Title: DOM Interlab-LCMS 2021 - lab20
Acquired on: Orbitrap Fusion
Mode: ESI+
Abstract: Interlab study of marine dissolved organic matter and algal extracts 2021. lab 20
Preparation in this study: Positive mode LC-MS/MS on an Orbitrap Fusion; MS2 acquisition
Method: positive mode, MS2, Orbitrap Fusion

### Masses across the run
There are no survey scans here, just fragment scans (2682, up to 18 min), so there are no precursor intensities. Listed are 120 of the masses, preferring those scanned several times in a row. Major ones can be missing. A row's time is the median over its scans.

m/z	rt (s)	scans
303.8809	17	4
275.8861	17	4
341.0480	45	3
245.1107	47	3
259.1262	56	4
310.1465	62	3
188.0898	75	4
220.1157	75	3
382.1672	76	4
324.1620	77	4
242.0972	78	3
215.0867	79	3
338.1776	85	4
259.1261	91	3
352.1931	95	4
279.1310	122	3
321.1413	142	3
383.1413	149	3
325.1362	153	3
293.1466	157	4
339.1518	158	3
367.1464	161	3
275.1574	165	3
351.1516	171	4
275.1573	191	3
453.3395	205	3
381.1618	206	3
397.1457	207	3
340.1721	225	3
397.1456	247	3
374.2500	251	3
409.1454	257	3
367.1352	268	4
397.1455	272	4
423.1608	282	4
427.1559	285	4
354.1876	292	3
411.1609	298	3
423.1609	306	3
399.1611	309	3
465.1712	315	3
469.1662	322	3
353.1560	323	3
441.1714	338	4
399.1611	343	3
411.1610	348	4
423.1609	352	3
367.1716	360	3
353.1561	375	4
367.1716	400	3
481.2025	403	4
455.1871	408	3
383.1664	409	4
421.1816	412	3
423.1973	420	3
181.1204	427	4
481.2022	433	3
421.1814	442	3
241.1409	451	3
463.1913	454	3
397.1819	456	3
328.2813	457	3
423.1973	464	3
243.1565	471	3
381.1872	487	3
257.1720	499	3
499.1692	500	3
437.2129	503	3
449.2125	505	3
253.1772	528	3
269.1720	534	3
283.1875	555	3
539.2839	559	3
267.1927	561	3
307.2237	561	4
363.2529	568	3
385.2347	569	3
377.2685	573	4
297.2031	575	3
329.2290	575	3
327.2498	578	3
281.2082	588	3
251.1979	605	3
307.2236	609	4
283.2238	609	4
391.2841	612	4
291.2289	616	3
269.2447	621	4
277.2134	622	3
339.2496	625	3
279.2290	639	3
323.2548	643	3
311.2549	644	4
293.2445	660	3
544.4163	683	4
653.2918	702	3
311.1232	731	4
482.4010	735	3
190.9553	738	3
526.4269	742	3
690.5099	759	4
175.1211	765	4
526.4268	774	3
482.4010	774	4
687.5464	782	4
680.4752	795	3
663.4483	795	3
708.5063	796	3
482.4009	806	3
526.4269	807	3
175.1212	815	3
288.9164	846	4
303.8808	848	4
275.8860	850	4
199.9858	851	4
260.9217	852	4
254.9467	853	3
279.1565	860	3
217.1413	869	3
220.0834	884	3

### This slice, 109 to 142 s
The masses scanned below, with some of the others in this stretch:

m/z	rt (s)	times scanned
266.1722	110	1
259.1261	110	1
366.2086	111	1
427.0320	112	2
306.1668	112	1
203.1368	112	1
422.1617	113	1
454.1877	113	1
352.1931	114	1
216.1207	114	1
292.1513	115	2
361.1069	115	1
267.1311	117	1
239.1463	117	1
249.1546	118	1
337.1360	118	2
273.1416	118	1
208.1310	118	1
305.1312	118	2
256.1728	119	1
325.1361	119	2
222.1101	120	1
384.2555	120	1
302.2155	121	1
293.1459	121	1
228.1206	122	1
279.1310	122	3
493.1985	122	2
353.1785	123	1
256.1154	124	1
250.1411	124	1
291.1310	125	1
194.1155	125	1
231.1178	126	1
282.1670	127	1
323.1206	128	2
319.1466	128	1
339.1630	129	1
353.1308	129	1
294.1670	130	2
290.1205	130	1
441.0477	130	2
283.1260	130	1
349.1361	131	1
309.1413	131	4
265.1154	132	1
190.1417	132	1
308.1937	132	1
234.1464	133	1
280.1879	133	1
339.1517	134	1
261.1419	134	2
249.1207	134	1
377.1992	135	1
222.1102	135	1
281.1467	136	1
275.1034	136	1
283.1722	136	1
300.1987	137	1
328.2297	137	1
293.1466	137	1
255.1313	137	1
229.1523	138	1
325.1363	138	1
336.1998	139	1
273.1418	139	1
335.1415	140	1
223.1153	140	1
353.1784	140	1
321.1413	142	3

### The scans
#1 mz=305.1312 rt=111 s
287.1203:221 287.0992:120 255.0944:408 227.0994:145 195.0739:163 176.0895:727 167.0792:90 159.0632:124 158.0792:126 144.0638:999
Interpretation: Fragments: 176.0895 C7H14NO4+, 144.0638 C6H10NO3+. Likely formula C12H20N2O7 ([M+H]+, ion C12H21N2O7+). Likely class: Carboxylic acids and derivatives.

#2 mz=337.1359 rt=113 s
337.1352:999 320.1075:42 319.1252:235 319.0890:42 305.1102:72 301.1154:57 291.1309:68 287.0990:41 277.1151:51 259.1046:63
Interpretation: Assigned product ions: 319.1252 C16H19N2O5+, 305.1102 C15H17N2O5+, 291.1309 C15H19N2O4+, 259.1046 C14H15N2O3+. Ion formula probably C16H21N2O6+.

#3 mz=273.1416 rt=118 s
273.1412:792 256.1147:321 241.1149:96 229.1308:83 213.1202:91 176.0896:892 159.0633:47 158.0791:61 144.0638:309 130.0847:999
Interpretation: Peaks explained: 256.1147 C12H18NO5+, 176.0896 C7H14NO4+, 144.0638 C6H10NO3+, 130.0847 C6H12NO2+. Likely formula C12H20N2O5 ([M+H]+, ion C12H21N2O5+). Likely class: Carboxylic acids and derivatives.

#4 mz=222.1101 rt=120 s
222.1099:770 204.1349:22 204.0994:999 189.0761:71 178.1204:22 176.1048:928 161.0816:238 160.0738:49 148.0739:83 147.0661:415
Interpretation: Assigned product ions: 204.0994 C12H14NO2+, 176.1048 C11H14NO+. Likely formula C12H15NO3 ([M+H]+, ion C12H16NO3+).

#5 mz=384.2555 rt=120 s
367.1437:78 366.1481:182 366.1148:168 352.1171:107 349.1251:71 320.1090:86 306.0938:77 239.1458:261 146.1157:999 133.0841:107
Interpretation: Low-mass fragments fit 146.1157 C7H16NO2+, 133.0841 C6H13O3+. Candidate ion formulas, none certain: C17H38NO8+ 0.14.

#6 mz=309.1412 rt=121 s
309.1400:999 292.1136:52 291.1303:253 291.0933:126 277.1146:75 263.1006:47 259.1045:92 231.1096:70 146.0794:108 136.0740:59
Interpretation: The ion is C15H21N2O5+.

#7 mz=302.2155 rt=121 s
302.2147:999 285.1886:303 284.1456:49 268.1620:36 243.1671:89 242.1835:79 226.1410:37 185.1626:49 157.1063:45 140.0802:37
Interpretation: Fragments: 285.1886 C13H25N4O3+, 243.1671 C12H23N2O3+. Likely formula C13H27N5O3 ([M+H]+, ion C13H28N5O3+). Likely class: Carboxylic acids and derivatives.

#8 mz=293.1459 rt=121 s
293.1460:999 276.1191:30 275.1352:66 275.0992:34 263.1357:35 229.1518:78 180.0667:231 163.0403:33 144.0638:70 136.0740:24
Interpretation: Peaks explained: 276.1191 C15H18NO4+, 275.1352 C15H19N2O3+, 263.1357 C14H19N2O3+, 144.0638 C6H10NO3+. Ion formula probably C15H21N2O4+.

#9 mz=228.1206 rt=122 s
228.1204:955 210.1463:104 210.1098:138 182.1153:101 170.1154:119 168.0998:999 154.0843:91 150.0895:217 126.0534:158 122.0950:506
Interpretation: Assigned ions: 168.0998 C9H14NO2+, 150.0895 C9H12NO+, 126.0534 C6H8NO2+, 122.0950 C8H12N+. The ion is C11H18NO4+.

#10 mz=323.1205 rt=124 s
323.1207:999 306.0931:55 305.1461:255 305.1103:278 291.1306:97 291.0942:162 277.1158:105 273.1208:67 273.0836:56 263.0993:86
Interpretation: Assigned ions: 305.1103 C15H17N2O5+, 291.0942 C14H15N2O5+, 277.1158 C14H17N2O4+, 263.0993 C13H15N2O4+. The ion is C15H19N2O6+.

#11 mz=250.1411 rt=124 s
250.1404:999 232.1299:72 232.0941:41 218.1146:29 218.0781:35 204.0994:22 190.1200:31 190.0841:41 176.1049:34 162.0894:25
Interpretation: Peaks explained: 232.1299 C14H18NO2+, 218.1146 C13H16NO2+, 190.1200 C12H16NO+, 190.0841 C11H12NO2+, 176.1049 C11H14NO+, 162.0894 C10H12NO+. The ion is C14H20NO3+.

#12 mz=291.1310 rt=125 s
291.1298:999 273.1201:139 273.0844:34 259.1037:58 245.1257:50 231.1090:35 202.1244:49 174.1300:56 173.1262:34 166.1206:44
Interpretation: Fragment formulas: 273.1201 C15H17N2O3+, 259.1037 C14H15N2O3+, 245.1257 C14H17N2O2+, 166.1206 C10H16NO+. The ion is C15H19N2O4+.

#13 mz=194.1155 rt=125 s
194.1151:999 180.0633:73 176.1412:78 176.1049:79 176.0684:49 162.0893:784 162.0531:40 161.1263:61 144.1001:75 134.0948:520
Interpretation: Losses from the precursor: H2O to 176.1049, CH4O to 162.0893, C2H4O2 to 134.0948. Peaks explained: 176.1049 C11H14NO+, 162.0893 C10H12NO+, 144.1001 C7H14NO2+, 134.0948 C9H12N+. Likely formula C11H15NO2 ([M+H]+, ion C11H16NO2+).

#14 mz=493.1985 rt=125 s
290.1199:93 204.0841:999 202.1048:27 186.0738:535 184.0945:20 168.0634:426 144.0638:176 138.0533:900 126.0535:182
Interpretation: Fragments: 204.0841 C8H14NO5+, 186.0738 C8H12NO4+, 138.0533 C7H8NO2+. Likely formula C20H32N2O12 ([M+H]+, ion C20H33N2O12+). Likely class: Organooxygen compounds.

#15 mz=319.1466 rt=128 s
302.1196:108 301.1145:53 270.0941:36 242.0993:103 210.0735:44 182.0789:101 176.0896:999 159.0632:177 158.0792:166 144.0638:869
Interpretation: Fragment formulas: 302.1196 C13H20NO7+, 242.0993 C11H16NO5+, 176.0896 C7H14NO4+, 159.0632 C7H11O4+, 158.0792 C7H12NO3+, 144.0638 C6H10NO3+. The ion is C13H23N2O7+. Likely class: Carboxylic acids and derivatives.

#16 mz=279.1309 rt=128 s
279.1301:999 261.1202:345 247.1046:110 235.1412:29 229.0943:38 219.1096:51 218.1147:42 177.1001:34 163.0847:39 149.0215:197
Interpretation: Peaks explained: 261.1202 C14H17N2O3+, 247.1046 C13H15N2O3+, 149.0215 C8H5O3+. The ion is C14H19N2O4+.

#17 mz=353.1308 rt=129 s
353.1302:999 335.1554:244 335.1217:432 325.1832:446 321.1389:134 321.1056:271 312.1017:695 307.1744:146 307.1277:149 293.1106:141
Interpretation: Losses from the precursor: C2H4O2 to 293.1106. Ion formula probably C16H21N2O7+. This scan alone may not settle the call.

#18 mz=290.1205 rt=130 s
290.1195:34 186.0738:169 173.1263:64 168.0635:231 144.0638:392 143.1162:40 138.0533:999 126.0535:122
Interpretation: Assigned product ions: 168.0635 C8H10NO3+, 144.0638 C6H10NO3+, 138.0533 C7H8NO2+. The ion is C12H20NO7+. Likely class: Organooxygen compounds.

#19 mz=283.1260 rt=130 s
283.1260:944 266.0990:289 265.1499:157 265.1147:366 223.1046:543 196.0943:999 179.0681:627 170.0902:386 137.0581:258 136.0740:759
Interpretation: Peaks explained: 266.0990 C13H16NO5+, 265.1147 C13H17N2O4+, 223.1046 C11H15N2O3+, 196.0943 C10H14NO3+, 179.0681 C10H11O3+, 136.0740 C8H10NO+. The ion is C13H19N2O5+. Likely class: Carboxylic acids and derivatives.

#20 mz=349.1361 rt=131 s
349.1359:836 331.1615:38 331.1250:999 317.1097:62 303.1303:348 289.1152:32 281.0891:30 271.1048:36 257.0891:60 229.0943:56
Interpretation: Fragments: 331.1250 C17H19N2O5+, 317.1097 C16H17N2O5+, 303.1303 C16H19N2O4+, 257.0891 C14H13N2O3+, 229.0943 C13H13N2O2+. Likely formula C17H20N2O6 ([M+H]+, ion C17H21N2O6+).

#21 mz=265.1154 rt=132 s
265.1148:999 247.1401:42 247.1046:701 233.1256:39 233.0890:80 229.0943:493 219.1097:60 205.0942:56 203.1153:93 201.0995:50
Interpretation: Fragments: 247.1046 C13H15N2O3+, 229.0943 C13H13N2O2+, 203.1153 C12H15N2O+. The ion is C13H17N2O4+.

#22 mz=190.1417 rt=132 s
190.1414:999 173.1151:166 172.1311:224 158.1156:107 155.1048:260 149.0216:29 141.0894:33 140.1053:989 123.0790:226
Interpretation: Peaks explained: 172.1311 C9H18NO2+, 155.1048 C9H15O2+, 140.1053 C8H14NO+, 123.0790 C8H11O+. The ion is C9H20NO3+.

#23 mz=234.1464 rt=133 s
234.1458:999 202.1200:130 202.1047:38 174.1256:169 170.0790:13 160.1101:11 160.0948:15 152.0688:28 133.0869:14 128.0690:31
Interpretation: Fragments: 202.1200 C13H16NO+, 174.1256 C12H16N+, 160.1101 C11H14N+, 152.0688 C8H10NO2+, 128.0690 C6H10NO2+. The ion is C14H20NO2+.

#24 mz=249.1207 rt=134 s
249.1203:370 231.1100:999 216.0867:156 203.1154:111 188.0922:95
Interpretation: Assigned product ions: 231.1100 C13H15N2O2+, 203.1154 C12H15N2O+. The ion is C13H17N2O3+.

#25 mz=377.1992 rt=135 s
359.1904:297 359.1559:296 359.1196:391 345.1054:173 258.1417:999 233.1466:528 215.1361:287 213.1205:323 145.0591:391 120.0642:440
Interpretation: Peaks explained: 258.1417 C11H20N3O4+, 233.1466 C10H21N2O4+, 145.0591 C5H9N2O3+, 120.0642 C4H10NO3+. Likely formula C15H28N4O7 ([M+H]+, ion C15H29N4O7+).

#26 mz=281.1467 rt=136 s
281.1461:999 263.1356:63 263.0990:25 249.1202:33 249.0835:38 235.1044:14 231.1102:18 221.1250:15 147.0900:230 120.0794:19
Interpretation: Assigned ions: 263.1356 C14H19N2O3+, 249.1202 C13H17N2O3+, 147.0900 C9H11N2+. The ion is C14H21N2O4+.

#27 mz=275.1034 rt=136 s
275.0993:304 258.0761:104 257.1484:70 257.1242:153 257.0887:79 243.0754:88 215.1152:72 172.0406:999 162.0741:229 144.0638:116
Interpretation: Losses from the precursor: NH3 to 258.0761. Ion formula probably C11H19N2O4S+.

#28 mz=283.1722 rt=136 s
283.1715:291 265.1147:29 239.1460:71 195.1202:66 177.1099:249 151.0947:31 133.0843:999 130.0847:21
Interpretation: Fragments: 239.1460 C10H23O6+, 195.1202 C8H19O5+, 177.1099 C8H17O4+, 133.0843 C6H13O3+. C12H26O7, seen as [M+H]+; assigned to Hexaethylene glycol, OCCOCCOCCOCCOCCOCCO. Likely class: Organooxygen compounds.
Structure candidates for C12H26O7 [M+H]+, most likely first:
  Hexaethylene glycol, OCCOCCOCCOCCOCCOCCO 0.96
  other 0.04

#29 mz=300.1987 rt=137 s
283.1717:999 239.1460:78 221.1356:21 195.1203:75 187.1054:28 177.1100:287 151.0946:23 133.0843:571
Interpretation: Comes out with scan 28, and the two masses fit one molecule, C12H26O7, as [M+H]+ there and [M+NH4]+ here. Assigned product ions: 283.1717 C12H27O7+, 239.1460 C10H23O6+, 133.0843 C6H13O3+. C12H26O7, seen as [M+NH4]+; assigned to Hexaethylene glycol, OCCOCCOCCOCCOCCOCCO. Likely class: Organooxygen compounds.
Structure candidates for C12H26O7 [M+NH4]+, most likely first:
  Hexaethylene glycol, OCCOCCOCCOCCOCCOCCO 0.97
  other 0.03

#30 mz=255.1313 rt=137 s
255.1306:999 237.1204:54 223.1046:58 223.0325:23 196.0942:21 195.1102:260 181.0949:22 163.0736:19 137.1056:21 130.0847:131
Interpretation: Assigned ions: 195.1102 C10H15N2O2+, 130.0847 C6H12NO2+. The ion is C12H19N2O4+.

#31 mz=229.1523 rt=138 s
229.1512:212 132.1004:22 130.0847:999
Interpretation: Likely formula C11H20N2O3 ([M+H]+, ion C11H21N2O3+). Likely class: Carboxylic acids and derivatives.

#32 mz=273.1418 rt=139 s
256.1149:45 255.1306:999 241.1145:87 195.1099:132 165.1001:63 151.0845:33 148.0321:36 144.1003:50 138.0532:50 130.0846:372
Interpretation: Assigned product ions: 255.1306 C12H19N2O4+, 241.1145 C11H17N2O4+, 195.1099 C10H15N2O2+, 130.0846 C6H12NO2+. Likely formula C12H20N2O5 ([M+H]+, ion C12H21N2O5+). Likely class: Carboxylic acids and derivatives.

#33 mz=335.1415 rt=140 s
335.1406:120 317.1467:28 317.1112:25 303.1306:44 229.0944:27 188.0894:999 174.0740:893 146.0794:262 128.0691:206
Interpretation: Fragment formulas: 188.0894 C8H14NO4+, 174.0740 C7H12NO4+, 146.0794 C6H12NO3+. Likely formula C13H22N2O8 ([M+H]+, ion C13H23N2O8+). Likely class: Carboxylic acids and derivatives.
Structure candidates for C13H22N2O8 [M+H]+, most likely first:
  COC(=O)CN(CCN(CC(=O)OC)CC(=O)OC)CC(=O)O 0.31
  other 0.69

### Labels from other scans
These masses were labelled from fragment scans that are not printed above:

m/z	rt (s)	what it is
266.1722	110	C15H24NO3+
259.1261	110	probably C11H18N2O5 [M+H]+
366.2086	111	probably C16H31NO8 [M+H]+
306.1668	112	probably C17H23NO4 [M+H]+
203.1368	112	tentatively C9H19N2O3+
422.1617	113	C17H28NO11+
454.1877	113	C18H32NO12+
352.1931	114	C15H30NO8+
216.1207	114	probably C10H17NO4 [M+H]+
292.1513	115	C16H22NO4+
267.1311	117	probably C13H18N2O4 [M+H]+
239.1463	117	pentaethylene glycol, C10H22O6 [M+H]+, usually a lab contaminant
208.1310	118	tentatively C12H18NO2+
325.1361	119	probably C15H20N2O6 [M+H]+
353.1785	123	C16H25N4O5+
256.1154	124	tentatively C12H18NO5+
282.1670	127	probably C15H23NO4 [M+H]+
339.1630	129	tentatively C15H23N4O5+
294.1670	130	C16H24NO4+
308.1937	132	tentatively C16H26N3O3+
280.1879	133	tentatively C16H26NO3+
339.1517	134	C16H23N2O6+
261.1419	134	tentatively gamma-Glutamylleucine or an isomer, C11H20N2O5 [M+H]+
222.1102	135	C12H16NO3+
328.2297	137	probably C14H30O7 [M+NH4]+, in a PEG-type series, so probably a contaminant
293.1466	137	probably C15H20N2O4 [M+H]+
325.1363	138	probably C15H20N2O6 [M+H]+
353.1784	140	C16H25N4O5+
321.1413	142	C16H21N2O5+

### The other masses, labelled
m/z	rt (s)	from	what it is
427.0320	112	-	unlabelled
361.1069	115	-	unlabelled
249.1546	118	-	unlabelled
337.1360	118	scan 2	tentatively C16H21N2O6+
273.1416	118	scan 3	probably C12H20N2O5 [M+H]+
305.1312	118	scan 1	probably C12H20N2O7 [M+H]+
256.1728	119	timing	probably [M+NH4]+ of the molecule that gives 239.1463 (pentaethylene glycol), usually a lab contaminant
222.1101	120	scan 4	probably C12H15NO3 [M+H]+
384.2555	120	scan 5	unlabelled
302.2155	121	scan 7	probably C13H27N5O3 [M+H]+
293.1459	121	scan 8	tentatively C15H21N2O4+
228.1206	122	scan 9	C11H18NO4+
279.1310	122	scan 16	C14H19N2O4+
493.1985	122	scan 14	probably C20H32N2O12 [M+H]+
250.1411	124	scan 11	C14H20NO3+
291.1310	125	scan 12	C15H19N2O4+
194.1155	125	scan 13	probably C11H15NO2 [M+H]+
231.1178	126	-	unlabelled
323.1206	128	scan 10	C15H19N2O6+
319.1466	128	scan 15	C13H23N2O7+
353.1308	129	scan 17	tentatively C16H21N2O7+
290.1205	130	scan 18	C12H20NO7+
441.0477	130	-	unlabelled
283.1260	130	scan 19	C13H19N2O5+
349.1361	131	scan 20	probably C17H20N2O6 [M+H]+
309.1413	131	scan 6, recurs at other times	C15H21N2O5+ (perhaps background, or a peak's tail)
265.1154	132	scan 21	C13H17N2O4+
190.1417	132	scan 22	C9H20NO3+
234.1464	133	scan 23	C14H20NO2+
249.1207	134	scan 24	C13H17N2O3+
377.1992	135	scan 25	probably C15H28N4O7 [M+H]+
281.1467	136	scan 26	C14H21N2O4+
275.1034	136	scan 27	tentatively C11H19N2O4S+
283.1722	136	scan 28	Hexaethylene glycol, C12H26O7 [M+H]+, usually a lab contaminant
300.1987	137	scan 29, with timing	probably [M+NH4]+ of the molecule that gives 283.1722 (Hexaethylene glycol), usually a lab contaminant
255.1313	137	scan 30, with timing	probably [M+H-H2O]+ of the molecule that gives 273.1418 (C12H20N2O5)
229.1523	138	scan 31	probably C11H20N2O3 [M+H]+
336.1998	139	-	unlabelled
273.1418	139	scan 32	probably C12H20N2O5 [M+H]+
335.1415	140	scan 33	probably C13H22N2O8 [M+H]+
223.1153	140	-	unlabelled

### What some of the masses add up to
- At 117 s, 2 masses probably come from one molecule, pentaethylene glycol (C10H22O6), usually a lab contaminant: 239.1463 [M+H]+ and 256.1728 [M+NH4]+.
- At 136 s, 2 masses probably come from one molecule, Hexaethylene glycol (C12H26O7), usually a lab contaminant: 283.1722 [M+H]+ and 300.1987 [M+NH4]+.
- At 139 s, 2 masses probably come from one molecule, C12H20N2O5: 273.1418 [M+H]+ and 255.1313 [M+H-H2O]+.